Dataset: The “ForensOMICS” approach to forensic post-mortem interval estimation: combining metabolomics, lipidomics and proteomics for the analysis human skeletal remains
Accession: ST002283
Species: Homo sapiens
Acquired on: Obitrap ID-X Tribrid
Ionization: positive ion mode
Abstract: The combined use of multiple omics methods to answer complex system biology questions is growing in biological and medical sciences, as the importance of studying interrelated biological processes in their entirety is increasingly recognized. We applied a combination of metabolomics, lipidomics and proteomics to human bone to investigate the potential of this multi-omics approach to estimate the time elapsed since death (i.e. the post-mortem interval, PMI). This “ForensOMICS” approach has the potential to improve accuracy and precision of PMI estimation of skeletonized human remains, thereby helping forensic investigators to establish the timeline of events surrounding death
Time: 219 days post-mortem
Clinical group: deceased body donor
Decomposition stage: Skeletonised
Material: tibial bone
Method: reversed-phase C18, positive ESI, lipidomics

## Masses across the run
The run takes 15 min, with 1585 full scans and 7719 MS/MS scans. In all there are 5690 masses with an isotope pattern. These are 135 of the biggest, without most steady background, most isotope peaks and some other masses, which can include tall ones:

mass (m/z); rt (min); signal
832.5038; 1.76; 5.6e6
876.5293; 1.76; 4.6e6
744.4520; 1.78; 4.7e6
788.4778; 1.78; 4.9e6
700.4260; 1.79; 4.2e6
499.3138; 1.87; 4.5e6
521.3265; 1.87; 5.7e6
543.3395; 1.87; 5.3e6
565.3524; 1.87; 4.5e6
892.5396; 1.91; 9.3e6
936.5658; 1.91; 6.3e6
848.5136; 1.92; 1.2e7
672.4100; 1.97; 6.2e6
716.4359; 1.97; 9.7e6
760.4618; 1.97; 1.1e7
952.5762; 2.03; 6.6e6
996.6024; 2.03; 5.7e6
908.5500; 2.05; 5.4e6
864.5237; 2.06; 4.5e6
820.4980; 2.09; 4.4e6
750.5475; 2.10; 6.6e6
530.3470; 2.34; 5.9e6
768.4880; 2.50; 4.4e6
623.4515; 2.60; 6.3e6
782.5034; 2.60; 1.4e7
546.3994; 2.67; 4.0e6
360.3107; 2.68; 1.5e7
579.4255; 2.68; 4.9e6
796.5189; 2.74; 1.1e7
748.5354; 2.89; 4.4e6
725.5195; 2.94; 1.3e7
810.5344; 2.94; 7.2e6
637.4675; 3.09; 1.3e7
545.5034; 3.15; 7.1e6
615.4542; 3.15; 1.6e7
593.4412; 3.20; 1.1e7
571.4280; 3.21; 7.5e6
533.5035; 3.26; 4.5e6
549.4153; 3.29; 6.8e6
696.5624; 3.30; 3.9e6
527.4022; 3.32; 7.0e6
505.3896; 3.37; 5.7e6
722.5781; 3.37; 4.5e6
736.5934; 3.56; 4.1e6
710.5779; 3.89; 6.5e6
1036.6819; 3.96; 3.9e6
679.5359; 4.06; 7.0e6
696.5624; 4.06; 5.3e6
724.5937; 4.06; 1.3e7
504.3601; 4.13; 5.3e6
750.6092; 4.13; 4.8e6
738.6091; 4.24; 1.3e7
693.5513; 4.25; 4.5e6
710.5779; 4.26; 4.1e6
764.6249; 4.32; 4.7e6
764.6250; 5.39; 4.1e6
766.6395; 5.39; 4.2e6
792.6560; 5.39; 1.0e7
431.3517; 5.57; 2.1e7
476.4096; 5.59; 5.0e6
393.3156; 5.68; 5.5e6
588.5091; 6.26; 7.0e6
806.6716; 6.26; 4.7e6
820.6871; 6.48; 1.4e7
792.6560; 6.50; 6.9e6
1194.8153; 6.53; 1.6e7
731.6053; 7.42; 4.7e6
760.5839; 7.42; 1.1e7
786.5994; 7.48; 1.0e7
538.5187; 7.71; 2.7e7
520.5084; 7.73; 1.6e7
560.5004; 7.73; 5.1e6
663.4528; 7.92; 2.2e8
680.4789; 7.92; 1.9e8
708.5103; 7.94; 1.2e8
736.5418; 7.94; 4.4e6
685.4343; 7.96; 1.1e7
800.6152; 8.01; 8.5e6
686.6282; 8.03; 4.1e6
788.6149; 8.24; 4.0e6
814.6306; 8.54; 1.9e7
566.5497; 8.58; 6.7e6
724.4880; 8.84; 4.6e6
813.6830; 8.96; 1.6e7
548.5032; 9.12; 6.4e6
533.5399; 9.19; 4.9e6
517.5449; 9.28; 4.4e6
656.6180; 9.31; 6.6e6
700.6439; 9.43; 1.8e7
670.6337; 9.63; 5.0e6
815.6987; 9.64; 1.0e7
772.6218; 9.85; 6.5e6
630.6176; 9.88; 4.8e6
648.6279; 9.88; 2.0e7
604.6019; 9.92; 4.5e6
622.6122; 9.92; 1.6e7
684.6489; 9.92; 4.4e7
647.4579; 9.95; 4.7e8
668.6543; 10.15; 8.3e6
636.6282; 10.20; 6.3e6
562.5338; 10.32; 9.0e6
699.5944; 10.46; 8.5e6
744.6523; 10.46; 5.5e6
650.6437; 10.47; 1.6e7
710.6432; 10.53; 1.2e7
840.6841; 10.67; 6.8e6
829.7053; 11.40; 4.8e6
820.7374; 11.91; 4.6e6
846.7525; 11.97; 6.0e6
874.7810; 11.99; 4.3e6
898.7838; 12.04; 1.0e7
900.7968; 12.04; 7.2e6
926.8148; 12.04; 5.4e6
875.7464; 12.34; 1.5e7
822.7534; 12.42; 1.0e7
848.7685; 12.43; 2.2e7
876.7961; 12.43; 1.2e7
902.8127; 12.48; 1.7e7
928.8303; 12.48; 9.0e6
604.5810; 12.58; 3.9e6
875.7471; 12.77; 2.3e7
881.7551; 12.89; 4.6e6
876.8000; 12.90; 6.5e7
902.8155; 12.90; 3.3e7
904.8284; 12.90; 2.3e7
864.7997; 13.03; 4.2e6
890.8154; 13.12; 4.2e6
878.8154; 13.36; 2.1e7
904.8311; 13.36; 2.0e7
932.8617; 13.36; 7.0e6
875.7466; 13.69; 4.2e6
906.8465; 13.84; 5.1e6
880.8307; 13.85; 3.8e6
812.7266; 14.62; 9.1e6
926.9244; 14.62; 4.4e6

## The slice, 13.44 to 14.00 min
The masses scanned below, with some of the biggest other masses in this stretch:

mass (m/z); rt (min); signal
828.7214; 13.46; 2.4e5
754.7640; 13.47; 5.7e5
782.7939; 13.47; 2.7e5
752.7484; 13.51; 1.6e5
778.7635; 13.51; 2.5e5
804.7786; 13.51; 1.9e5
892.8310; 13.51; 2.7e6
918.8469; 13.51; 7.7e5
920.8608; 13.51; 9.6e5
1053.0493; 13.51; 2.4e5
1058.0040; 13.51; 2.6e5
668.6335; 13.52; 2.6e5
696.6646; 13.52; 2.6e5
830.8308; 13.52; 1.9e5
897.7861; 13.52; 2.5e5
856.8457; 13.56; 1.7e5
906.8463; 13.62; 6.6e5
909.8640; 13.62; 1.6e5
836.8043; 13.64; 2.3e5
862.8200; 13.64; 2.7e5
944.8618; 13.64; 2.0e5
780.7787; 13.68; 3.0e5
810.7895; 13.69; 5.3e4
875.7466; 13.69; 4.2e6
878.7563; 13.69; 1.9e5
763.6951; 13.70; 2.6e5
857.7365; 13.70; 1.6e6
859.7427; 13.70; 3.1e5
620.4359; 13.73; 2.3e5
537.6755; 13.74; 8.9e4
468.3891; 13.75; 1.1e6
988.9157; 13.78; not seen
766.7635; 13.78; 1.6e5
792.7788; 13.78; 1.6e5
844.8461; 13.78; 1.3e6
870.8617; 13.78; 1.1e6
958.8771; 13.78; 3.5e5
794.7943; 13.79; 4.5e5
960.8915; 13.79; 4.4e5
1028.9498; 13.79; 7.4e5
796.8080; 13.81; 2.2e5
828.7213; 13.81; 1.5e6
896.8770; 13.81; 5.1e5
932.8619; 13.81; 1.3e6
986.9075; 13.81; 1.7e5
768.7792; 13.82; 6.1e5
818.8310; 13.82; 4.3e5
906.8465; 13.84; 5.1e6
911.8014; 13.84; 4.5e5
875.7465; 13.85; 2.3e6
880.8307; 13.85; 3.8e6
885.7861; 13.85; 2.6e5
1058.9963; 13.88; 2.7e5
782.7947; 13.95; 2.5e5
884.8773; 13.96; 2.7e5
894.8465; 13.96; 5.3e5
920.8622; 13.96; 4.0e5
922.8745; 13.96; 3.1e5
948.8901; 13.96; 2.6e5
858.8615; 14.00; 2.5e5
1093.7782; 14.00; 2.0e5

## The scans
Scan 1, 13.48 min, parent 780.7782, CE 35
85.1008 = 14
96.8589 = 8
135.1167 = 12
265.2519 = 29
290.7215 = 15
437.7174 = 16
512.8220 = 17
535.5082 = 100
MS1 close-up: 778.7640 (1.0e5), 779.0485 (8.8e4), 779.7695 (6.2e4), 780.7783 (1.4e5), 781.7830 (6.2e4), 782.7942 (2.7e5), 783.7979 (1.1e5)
Ion formula probably C50H102NO4+. This scan alone may not settle the call. Some main peaks are unassigned, so the spectrum may be mixed.

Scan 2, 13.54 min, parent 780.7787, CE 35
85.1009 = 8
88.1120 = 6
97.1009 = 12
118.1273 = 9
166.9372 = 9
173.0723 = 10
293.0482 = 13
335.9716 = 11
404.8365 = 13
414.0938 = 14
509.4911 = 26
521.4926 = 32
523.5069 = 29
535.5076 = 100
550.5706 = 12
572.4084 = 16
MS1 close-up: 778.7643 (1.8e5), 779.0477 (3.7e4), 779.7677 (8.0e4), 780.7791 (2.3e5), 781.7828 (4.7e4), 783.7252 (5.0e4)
Ion formula probably C50H102NO4+. Some main peaks are unassigned, so the spectrum may be mixed.

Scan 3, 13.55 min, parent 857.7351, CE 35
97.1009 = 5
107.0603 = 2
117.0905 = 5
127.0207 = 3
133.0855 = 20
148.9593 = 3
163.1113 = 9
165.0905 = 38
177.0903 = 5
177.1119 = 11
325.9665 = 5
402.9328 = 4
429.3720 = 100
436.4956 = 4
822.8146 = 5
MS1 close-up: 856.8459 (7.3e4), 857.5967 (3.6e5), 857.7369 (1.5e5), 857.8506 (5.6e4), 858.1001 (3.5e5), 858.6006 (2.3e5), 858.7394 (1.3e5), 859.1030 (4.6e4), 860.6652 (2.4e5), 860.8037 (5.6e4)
The ion at 429.3720 would be the monomer if this is a proton-bound dimer. Low-mass fragments fit 163.1113 C11H15O+, 117.0905 C6H13O2+. Formula: undetermined. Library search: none. The spectrum may be mixed.

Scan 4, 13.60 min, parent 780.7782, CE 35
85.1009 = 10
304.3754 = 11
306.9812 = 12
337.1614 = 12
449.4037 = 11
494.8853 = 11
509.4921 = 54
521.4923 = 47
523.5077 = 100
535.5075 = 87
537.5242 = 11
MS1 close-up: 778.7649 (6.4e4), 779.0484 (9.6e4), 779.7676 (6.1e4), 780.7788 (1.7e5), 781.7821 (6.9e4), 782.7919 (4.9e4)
Ion formula probably C50H102NO4+.

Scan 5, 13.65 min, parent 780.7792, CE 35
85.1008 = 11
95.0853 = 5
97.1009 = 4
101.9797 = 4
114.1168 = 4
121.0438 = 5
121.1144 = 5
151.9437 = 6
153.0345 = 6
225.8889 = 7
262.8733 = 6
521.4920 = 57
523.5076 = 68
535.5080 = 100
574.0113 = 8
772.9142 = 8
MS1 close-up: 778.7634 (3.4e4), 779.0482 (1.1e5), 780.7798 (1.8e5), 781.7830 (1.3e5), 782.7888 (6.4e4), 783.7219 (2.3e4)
Ion formula probably C50H102NO4+. Some main peaks are unassigned, so the spectrum may be mixed.

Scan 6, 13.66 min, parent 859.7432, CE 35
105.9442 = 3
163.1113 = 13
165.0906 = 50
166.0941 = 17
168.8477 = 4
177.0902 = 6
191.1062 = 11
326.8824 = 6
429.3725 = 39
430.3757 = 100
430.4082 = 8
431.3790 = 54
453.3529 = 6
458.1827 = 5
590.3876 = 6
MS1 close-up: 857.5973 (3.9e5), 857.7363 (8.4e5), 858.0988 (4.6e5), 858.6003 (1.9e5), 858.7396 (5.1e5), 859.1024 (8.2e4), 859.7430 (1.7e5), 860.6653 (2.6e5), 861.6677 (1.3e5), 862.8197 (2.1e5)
The ion at 430.3757 would be the monomer if this is a proton-bound dimer. Low-mass fragments fit 165.0906 C10H13O2+, 163.1113 C11H15O+. Formula: undetermined. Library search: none.

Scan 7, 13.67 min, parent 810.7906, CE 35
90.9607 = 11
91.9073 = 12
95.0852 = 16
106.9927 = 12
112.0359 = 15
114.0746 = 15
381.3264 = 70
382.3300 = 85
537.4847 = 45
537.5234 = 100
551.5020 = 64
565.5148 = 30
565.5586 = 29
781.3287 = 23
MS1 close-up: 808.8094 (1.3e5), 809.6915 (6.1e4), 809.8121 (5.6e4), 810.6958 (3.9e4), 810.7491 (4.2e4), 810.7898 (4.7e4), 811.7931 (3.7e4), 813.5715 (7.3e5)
Ion formula probably C51H104NO5+. The spectrum may be mixed.

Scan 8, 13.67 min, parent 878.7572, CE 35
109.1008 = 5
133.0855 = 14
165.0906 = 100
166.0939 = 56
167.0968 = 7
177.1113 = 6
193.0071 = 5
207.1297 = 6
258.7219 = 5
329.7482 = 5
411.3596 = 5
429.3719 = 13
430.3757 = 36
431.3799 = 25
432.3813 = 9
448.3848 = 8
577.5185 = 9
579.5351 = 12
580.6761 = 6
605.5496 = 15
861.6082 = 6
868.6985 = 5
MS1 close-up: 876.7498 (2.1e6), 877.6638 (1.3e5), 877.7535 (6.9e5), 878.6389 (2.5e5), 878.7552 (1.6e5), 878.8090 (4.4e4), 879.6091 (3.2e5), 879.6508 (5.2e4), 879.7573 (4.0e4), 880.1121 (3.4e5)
Low-mass fragments fit 165.0906 C10H13O2+, 109.1008 C8H13+. Formula: undetermined. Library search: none. The spectrum may be mixed.

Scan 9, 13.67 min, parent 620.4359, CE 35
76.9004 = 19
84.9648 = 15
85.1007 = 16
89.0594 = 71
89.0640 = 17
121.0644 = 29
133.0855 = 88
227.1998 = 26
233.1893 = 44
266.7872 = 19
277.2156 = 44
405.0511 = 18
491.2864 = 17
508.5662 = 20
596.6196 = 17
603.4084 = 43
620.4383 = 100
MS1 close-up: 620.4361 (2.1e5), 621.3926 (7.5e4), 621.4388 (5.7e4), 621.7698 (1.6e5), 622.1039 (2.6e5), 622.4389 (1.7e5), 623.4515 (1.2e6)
Ion C32H62NO10+, likely [M+NH4]+ of C32H58O10; structure open.
Annotated peaks:
  85.1007: C6H13+
  89.0594: C4H9O2+
  121.0644: C8H9O+
  227.1998: C14H27O2+
  233.1893: C16H25O+
  277.2156: C18H29O2+
  603.4084: C32H59O10+ (loss of NH3)
  620.4383: C32H62NO10+ precursor
Chance of each structure for C32H58O10 [M+NH4]+:
  0.29 Igepal CA, CC(C)(C)CC(C)(C)c1ccc(OCCOCCOCCOCCOCCOCCOCCOCCOCCO)cc1
  0.17 CCCCCCCCc1ccc(OCCOCCOCCOCCOCCOCCOCCOCCOCCO)cc1
  0.03 CCCCCCCCc1ccccc1OCCOCCOCCOCCOCCOCCOCCOCCOCCO
  0.51 something else

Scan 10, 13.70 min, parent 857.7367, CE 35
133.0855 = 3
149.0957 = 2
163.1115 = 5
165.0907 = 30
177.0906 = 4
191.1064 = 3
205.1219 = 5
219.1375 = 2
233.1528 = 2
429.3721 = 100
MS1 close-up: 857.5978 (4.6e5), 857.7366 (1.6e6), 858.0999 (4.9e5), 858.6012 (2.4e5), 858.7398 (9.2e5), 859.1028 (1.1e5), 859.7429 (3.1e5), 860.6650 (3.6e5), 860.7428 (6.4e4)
Composition C58H97O4+; not identified further. Class: Prenol lipids. Another ion of the same compound would help confirm this.
Annotated peaks:
  163.1115: C11H15O+
  165.0907: C10H13O2+
  205.1219: C13H17O2+
  429.3721: C29H49O2+

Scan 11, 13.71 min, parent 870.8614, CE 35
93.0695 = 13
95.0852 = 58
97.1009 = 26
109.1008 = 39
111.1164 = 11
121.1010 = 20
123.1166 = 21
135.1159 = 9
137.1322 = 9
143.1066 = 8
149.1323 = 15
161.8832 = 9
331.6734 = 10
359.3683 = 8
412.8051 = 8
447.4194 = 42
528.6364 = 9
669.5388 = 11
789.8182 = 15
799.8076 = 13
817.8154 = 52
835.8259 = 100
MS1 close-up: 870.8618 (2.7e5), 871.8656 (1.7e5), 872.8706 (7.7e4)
Ion C58H112NO3+, likely [M+NH4]+ of C58H108O3; structure open.
Annotated peaks:
  93.0695: C7H9+
  95.0852: C7H11+
  97.1009: C7H13+
  109.1008: C8H13+
  111.1164: C8H15+
  121.1010: C9H13+
  123.1166: C9H15+
  135.1159: C10H15+
  137.1322: C10H17+
  143.1066: C8H15O2+
  149.1323: C11H17+
  447.4194: C30H55O2+
  789.8182: C57H105+
  817.8154: C58H105O+ (loss of 2 H2O + NH3)
  835.8259: C58H107O2+ (loss of H2O + NH3)

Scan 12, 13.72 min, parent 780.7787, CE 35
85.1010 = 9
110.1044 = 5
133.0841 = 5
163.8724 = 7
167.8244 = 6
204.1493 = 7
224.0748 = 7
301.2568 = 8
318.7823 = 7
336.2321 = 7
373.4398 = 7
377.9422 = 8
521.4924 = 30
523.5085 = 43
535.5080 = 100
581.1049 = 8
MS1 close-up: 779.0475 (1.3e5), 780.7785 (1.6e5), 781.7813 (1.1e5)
Ion formula probably C50H102NO4+. Some main peaks are unassigned, so the spectrum may be mixed.

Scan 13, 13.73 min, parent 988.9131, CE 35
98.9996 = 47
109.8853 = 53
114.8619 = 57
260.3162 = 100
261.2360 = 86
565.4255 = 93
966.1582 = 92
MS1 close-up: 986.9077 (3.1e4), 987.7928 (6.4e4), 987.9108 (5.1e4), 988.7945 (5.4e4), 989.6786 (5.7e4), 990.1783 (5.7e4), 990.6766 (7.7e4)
Ion formula probably C63H120NO6+. What was isolated is the M+2 isotope of that ion.

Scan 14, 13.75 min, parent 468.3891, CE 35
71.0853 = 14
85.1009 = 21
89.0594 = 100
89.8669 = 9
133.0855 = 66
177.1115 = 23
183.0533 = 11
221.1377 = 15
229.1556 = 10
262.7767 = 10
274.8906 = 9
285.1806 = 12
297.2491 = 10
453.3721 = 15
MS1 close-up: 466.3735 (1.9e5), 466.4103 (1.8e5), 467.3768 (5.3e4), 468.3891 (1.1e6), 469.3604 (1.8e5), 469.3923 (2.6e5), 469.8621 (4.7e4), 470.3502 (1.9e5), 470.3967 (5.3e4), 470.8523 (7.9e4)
Ion C24H54NO7+, likely [M+NH4]+ of C24H50O7; structure open.
Annotated peaks:
  71.0853: C5H11+
  85.1009: C6H13+
Chance of each structure for C24H50O7 [M+NH4]+:
  0.30 Hexaethylene glycol monododecyl ether, CCCCCCCCCCCCOCCOCCOCCOCCOCCOCCO
  0.70 something else

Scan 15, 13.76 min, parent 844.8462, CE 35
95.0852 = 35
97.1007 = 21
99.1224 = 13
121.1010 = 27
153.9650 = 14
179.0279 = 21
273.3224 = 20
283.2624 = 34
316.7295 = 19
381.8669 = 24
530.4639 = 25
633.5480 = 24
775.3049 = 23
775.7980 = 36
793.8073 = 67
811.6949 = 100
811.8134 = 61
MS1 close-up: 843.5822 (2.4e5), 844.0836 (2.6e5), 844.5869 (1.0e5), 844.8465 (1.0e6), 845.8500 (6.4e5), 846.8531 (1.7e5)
Ion formula probably C56H110NO3+. This scan alone may not settle the call. Some main peaks are unassigned, so the spectrum may be mixed.

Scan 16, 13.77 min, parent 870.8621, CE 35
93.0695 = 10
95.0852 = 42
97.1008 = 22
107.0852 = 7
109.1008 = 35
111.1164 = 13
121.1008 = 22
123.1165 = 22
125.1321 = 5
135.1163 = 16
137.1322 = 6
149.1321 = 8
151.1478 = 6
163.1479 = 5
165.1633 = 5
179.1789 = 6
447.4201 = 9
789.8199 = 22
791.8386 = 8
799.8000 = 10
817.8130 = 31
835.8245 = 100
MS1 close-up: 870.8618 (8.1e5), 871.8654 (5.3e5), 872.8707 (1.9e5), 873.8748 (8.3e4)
Ion C58H112NO3+, likely [M+NH4]+ of C58H108O3; structure open.
Annotated peaks:
  93.0695: C7H9+
  95.0852: C7H11+
  97.1008: C7H13+
  107.0852: C8H11+
  109.1008: C8H13+
  111.1164: C8H15+
  121.1008: C9H13+
  123.1165: C9H15+
  125.1321: C9H17+
  135.1163: C10H15+
  137.1322: C10H17+
  149.1321: C11H17+
  151.1478: C11H19+
  163.1479: C12H19+
  165.1633: C12H21+
  179.1789: C13H23+
  789.8199: C57H105+
  817.8130: C58H105O+ (loss of 2 H2O + NH3)
  835.8245: C58H107O2+ (loss of H2O + NH3)

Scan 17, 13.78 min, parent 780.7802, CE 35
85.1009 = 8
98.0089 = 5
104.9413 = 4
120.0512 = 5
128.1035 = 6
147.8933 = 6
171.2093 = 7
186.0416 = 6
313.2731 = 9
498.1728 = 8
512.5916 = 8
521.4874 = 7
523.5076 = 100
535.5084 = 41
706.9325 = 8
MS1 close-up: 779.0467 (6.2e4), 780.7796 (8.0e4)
Ion formula probably C50H102NO4+.
Annotated peaks:
  85.1009: C6H13+
  171.2093: C12H27+
  313.2731: C19H37O3+
  523.5076: C34H67O3+

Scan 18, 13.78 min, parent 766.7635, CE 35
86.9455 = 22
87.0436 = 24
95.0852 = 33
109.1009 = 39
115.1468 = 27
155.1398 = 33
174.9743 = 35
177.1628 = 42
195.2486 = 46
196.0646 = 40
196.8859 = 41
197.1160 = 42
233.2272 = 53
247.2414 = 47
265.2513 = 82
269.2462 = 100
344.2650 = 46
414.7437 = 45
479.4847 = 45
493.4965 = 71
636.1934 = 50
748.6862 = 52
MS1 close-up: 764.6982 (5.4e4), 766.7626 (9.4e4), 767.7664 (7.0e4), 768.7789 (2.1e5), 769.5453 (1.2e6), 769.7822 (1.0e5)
Ion formula probably C49H100NO4+.

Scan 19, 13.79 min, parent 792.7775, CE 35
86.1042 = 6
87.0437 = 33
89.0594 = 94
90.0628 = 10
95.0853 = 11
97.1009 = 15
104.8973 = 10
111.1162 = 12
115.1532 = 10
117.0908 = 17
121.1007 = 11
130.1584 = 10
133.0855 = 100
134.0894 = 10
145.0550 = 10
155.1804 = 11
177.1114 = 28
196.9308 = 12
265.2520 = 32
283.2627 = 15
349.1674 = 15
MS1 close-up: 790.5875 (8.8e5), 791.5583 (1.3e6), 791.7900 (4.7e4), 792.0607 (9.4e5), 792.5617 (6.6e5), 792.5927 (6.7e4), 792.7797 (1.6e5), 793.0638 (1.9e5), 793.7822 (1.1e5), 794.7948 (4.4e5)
Low-mass fragments fit 130.1584 C8H20N+, 121.1007 C9H13+, 117.0908 C6H13O2+, 111.1162 C8H15+, 97.1009 C7H13+, 95.0853 C7H11+, 89.0594 C4H9O2+, 87.0437 C4H7O2+. Formula: undetermined. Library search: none. The spectrum may be mixed.

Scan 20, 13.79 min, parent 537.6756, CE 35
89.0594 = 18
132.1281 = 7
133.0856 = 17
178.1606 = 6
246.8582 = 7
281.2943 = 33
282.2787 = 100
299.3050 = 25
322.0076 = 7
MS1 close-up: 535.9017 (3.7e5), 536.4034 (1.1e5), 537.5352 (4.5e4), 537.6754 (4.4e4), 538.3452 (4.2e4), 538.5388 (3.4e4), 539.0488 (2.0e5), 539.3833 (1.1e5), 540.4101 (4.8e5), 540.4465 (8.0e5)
Low-mass fragments fit 89.0594 C4H9O2+. Formula: undetermined. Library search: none. The spectrum may be mixed.

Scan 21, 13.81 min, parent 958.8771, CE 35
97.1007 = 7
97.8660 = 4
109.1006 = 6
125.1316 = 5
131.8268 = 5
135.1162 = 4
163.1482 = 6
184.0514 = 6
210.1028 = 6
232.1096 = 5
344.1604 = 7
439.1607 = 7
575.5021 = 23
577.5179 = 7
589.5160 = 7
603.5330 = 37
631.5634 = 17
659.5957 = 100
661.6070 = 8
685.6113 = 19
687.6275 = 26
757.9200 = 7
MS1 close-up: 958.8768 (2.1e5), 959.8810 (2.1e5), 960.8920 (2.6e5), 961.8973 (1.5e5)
[M+NH4]+ of TG 58:3, C61H112O6 (rule-based lipid annotation).
Annotated peaks:
  97.1007: C7H13+
  109.1006: C8H13+
  125.1316: C9H17+
  135.1162: C10H15+
  163.1482: C12H19+
  575.5021: C37H67O4+
  577.5179: C37H69O4+
  589.5160: C38H69O4+
  603.5330: C39H71O4+
  631.5634: C41H75O4+
  659.5957: C43H79O4+
  685.6113: C45H81O4+
  687.6275: C45H83O4+

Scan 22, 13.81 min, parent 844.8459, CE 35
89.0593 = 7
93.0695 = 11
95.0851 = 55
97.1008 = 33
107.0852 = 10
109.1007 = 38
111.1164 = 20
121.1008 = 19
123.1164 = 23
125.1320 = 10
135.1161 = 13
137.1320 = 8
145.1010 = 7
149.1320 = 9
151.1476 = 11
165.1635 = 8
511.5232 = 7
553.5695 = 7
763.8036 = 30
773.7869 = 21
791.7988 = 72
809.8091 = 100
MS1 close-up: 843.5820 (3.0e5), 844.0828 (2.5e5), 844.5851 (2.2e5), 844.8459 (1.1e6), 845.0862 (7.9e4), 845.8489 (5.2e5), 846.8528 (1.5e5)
Ion C56H110NO3+, likely [M+NH4]+ of C56H106O3; structure open.
Annotated peaks:
  93.0695: C7H9+
  95.0851: C7H11+
  97.1008: C7H13+
  107.0852: C8H11+
  109.1007: C8H13+
  111.1164: C8H15+
  121.1008: C9H13+
  123.1164: C9H15+
  125.1320: C9H17+
  135.1161: C10H15+
  137.1320: C10H17+
  145.1010: C11H13+
  149.1320: C11H17+
  151.1476: C11H19+
  165.1635: C12H21+
  763.8036: C55H103+
  773.7869: C56H101+
  791.7988: C56H103O+ (loss of 2 H2O + NH3)
  809.8091: C56H105O2+ (loss of H2O + NH3)
Chance of each structure for C56H106O3 [M+NH4]+:
  0.15 C=C1C(=O)OC(C)(CCCCCCCCCCCCCCCCCCCCCCCCCCCCCCCCCCCCCCC=CCCCCCCCCCC)C1O (in silico)
  0.85 something else

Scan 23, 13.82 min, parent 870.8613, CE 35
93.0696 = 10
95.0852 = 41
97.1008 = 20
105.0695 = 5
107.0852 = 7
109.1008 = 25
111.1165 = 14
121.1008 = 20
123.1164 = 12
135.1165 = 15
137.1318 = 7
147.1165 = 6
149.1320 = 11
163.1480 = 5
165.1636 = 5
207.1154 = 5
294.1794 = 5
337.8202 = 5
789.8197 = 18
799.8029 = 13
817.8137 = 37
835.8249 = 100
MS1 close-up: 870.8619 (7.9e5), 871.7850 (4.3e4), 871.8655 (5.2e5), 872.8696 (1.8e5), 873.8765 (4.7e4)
Ion C58H112NO3+, likely [M+NH4]+ of C58H108O3; structure open.
Annotated peaks:
  93.0696: C7H9+
  95.0852: C7H11+
  97.1008: C7H13+
  105.0695: C8H9+
  107.0852: C8H11+
  109.1008: C8H13+
  111.1165: C8H15+
  121.1008: C9H13+
  123.1164: C9H15+
  135.1165: C10H15+
  137.1318: C10H17+
  147.1165: C11H15+
  149.1320: C11H17+
  163.1480: C12H19+
  165.1636: C12H21+
  789.8197: C57H105+
  799.8029: C58H103+
  817.8137: C58H105O+ (loss of 2 H2O + NH3)
  835.8249: C58H107O2+ (loss of H2O + NH3)

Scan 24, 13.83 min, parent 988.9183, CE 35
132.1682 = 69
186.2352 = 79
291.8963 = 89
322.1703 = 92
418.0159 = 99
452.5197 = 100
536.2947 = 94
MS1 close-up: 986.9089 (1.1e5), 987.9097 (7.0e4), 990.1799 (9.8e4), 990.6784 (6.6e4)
Ion formula probably C63H120NO6+. What was isolated is the M+2 isotope of that ion.

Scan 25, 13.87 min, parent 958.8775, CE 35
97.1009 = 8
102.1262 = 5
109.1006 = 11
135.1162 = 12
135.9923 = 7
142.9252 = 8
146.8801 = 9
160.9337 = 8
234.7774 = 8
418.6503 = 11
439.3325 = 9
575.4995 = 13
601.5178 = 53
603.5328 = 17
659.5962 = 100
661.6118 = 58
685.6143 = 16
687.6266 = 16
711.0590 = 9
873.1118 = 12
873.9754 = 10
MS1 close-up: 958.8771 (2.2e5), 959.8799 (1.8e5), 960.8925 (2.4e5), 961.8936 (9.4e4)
Level 3: TG 58:3 | C61H112O6 | [M+NH4]+.
Annotated peaks:
  97.1009: C7H13+
  109.1006: C8H13+
  135.1162: C10H15+
  601.5178: C39H69O4+
  603.5328: C39H71O4+
  659.5962: C43H79O4+
  661.6118: C43H81O4+
  687.6266: C45H83O4+

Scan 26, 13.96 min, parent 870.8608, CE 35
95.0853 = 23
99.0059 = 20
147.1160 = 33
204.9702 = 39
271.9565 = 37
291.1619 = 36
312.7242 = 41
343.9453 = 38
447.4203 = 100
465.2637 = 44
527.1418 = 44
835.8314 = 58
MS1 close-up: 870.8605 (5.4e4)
Composition C58H112NO3+; not identified further. This scan alone may not settle the call.

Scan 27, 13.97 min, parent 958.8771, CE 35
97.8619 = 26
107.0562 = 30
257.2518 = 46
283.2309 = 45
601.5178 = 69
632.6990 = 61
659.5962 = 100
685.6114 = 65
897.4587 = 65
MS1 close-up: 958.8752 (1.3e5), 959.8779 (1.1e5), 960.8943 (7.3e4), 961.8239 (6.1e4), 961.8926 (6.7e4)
Ion formula probably C61H116NO6+.

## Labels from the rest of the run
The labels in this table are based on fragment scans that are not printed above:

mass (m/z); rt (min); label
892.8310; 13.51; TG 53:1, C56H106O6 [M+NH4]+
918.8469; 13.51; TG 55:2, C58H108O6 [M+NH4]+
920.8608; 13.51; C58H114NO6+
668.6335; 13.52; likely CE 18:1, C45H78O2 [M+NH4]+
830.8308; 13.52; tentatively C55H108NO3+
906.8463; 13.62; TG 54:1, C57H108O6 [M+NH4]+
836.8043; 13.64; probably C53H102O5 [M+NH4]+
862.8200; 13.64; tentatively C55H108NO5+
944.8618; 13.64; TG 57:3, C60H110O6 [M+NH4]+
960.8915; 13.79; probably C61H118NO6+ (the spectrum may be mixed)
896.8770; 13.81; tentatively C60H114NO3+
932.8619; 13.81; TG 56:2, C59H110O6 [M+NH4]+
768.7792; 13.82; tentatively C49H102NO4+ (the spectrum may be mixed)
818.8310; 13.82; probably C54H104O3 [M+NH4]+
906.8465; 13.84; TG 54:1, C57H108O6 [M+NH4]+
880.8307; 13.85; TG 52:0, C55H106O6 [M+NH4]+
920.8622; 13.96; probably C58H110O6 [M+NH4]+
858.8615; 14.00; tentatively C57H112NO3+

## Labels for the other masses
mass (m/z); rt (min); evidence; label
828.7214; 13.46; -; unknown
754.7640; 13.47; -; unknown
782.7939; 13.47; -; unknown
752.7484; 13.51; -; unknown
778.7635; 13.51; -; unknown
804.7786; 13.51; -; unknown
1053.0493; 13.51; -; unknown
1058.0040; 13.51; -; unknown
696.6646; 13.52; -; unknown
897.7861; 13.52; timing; probably [M+Na]+ of the molecule that gives 892.8310 (TG 53:1)
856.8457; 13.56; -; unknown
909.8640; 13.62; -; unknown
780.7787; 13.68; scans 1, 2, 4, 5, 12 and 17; tentatively C50H102NO4+ (the spectrum may be mixed)
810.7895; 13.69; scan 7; tentatively C51H104NO5+ (the spectrum may be mixed)
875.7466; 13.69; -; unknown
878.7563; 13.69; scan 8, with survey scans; probably an isotope peak of 875.7466
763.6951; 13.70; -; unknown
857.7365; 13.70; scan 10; probably C58H97O4+
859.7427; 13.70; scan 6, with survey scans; probably an isotope peak of 857.7365
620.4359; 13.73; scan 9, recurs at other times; probably C32H58O10 [M+NH4]+ (perhaps background, or a peak's tail)
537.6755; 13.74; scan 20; unknown
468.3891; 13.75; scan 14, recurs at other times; probably C24H50O7 [M+NH4]+ (perhaps background, or a peak's tail)
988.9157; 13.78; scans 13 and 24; perhaps an isotope peak of C63H120NO6+ (not in the survey scan, so doubtful)
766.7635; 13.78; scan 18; tentatively C49H100NO4+
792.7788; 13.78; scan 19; unknown
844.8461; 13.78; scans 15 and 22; probably C56H106O3 [M+NH4]+
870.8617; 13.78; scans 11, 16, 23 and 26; probably C58H108O3 [M+NH4]+
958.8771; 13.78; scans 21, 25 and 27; TG 58:3, C61H112O6 [M+NH4]+
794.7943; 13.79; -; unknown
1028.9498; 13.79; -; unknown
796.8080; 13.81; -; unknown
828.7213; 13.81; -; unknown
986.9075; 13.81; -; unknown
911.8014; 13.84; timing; probably [M+Na]+ of the molecule that gives 906.8465 (TG 54:1)
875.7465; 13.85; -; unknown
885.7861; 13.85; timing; probably [M+Na]+ of the molecule that gives 880.8307 (TG 52:0)
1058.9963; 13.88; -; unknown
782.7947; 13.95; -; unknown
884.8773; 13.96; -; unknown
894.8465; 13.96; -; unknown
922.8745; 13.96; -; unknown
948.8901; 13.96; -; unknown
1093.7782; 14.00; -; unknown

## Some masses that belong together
- At 13.51 min, 2 masses probably come from one molecule, TG 53:1 (C56H106O6): 892.8310 [M+NH4]+ and 897.7861 [M+Na]+.
- At 13.84 min, 2 masses probably come from one molecule, TG 54:1 (C57H108O6): 906.8465 [M+NH4]+ and 911.8014 [M+Na]+.
- At 13.85 min, 2 masses probably come from one molecule, TG 52:0 (C55H106O6): 880.8307 [M+NH4]+ and 885.7861 [M+Na]+.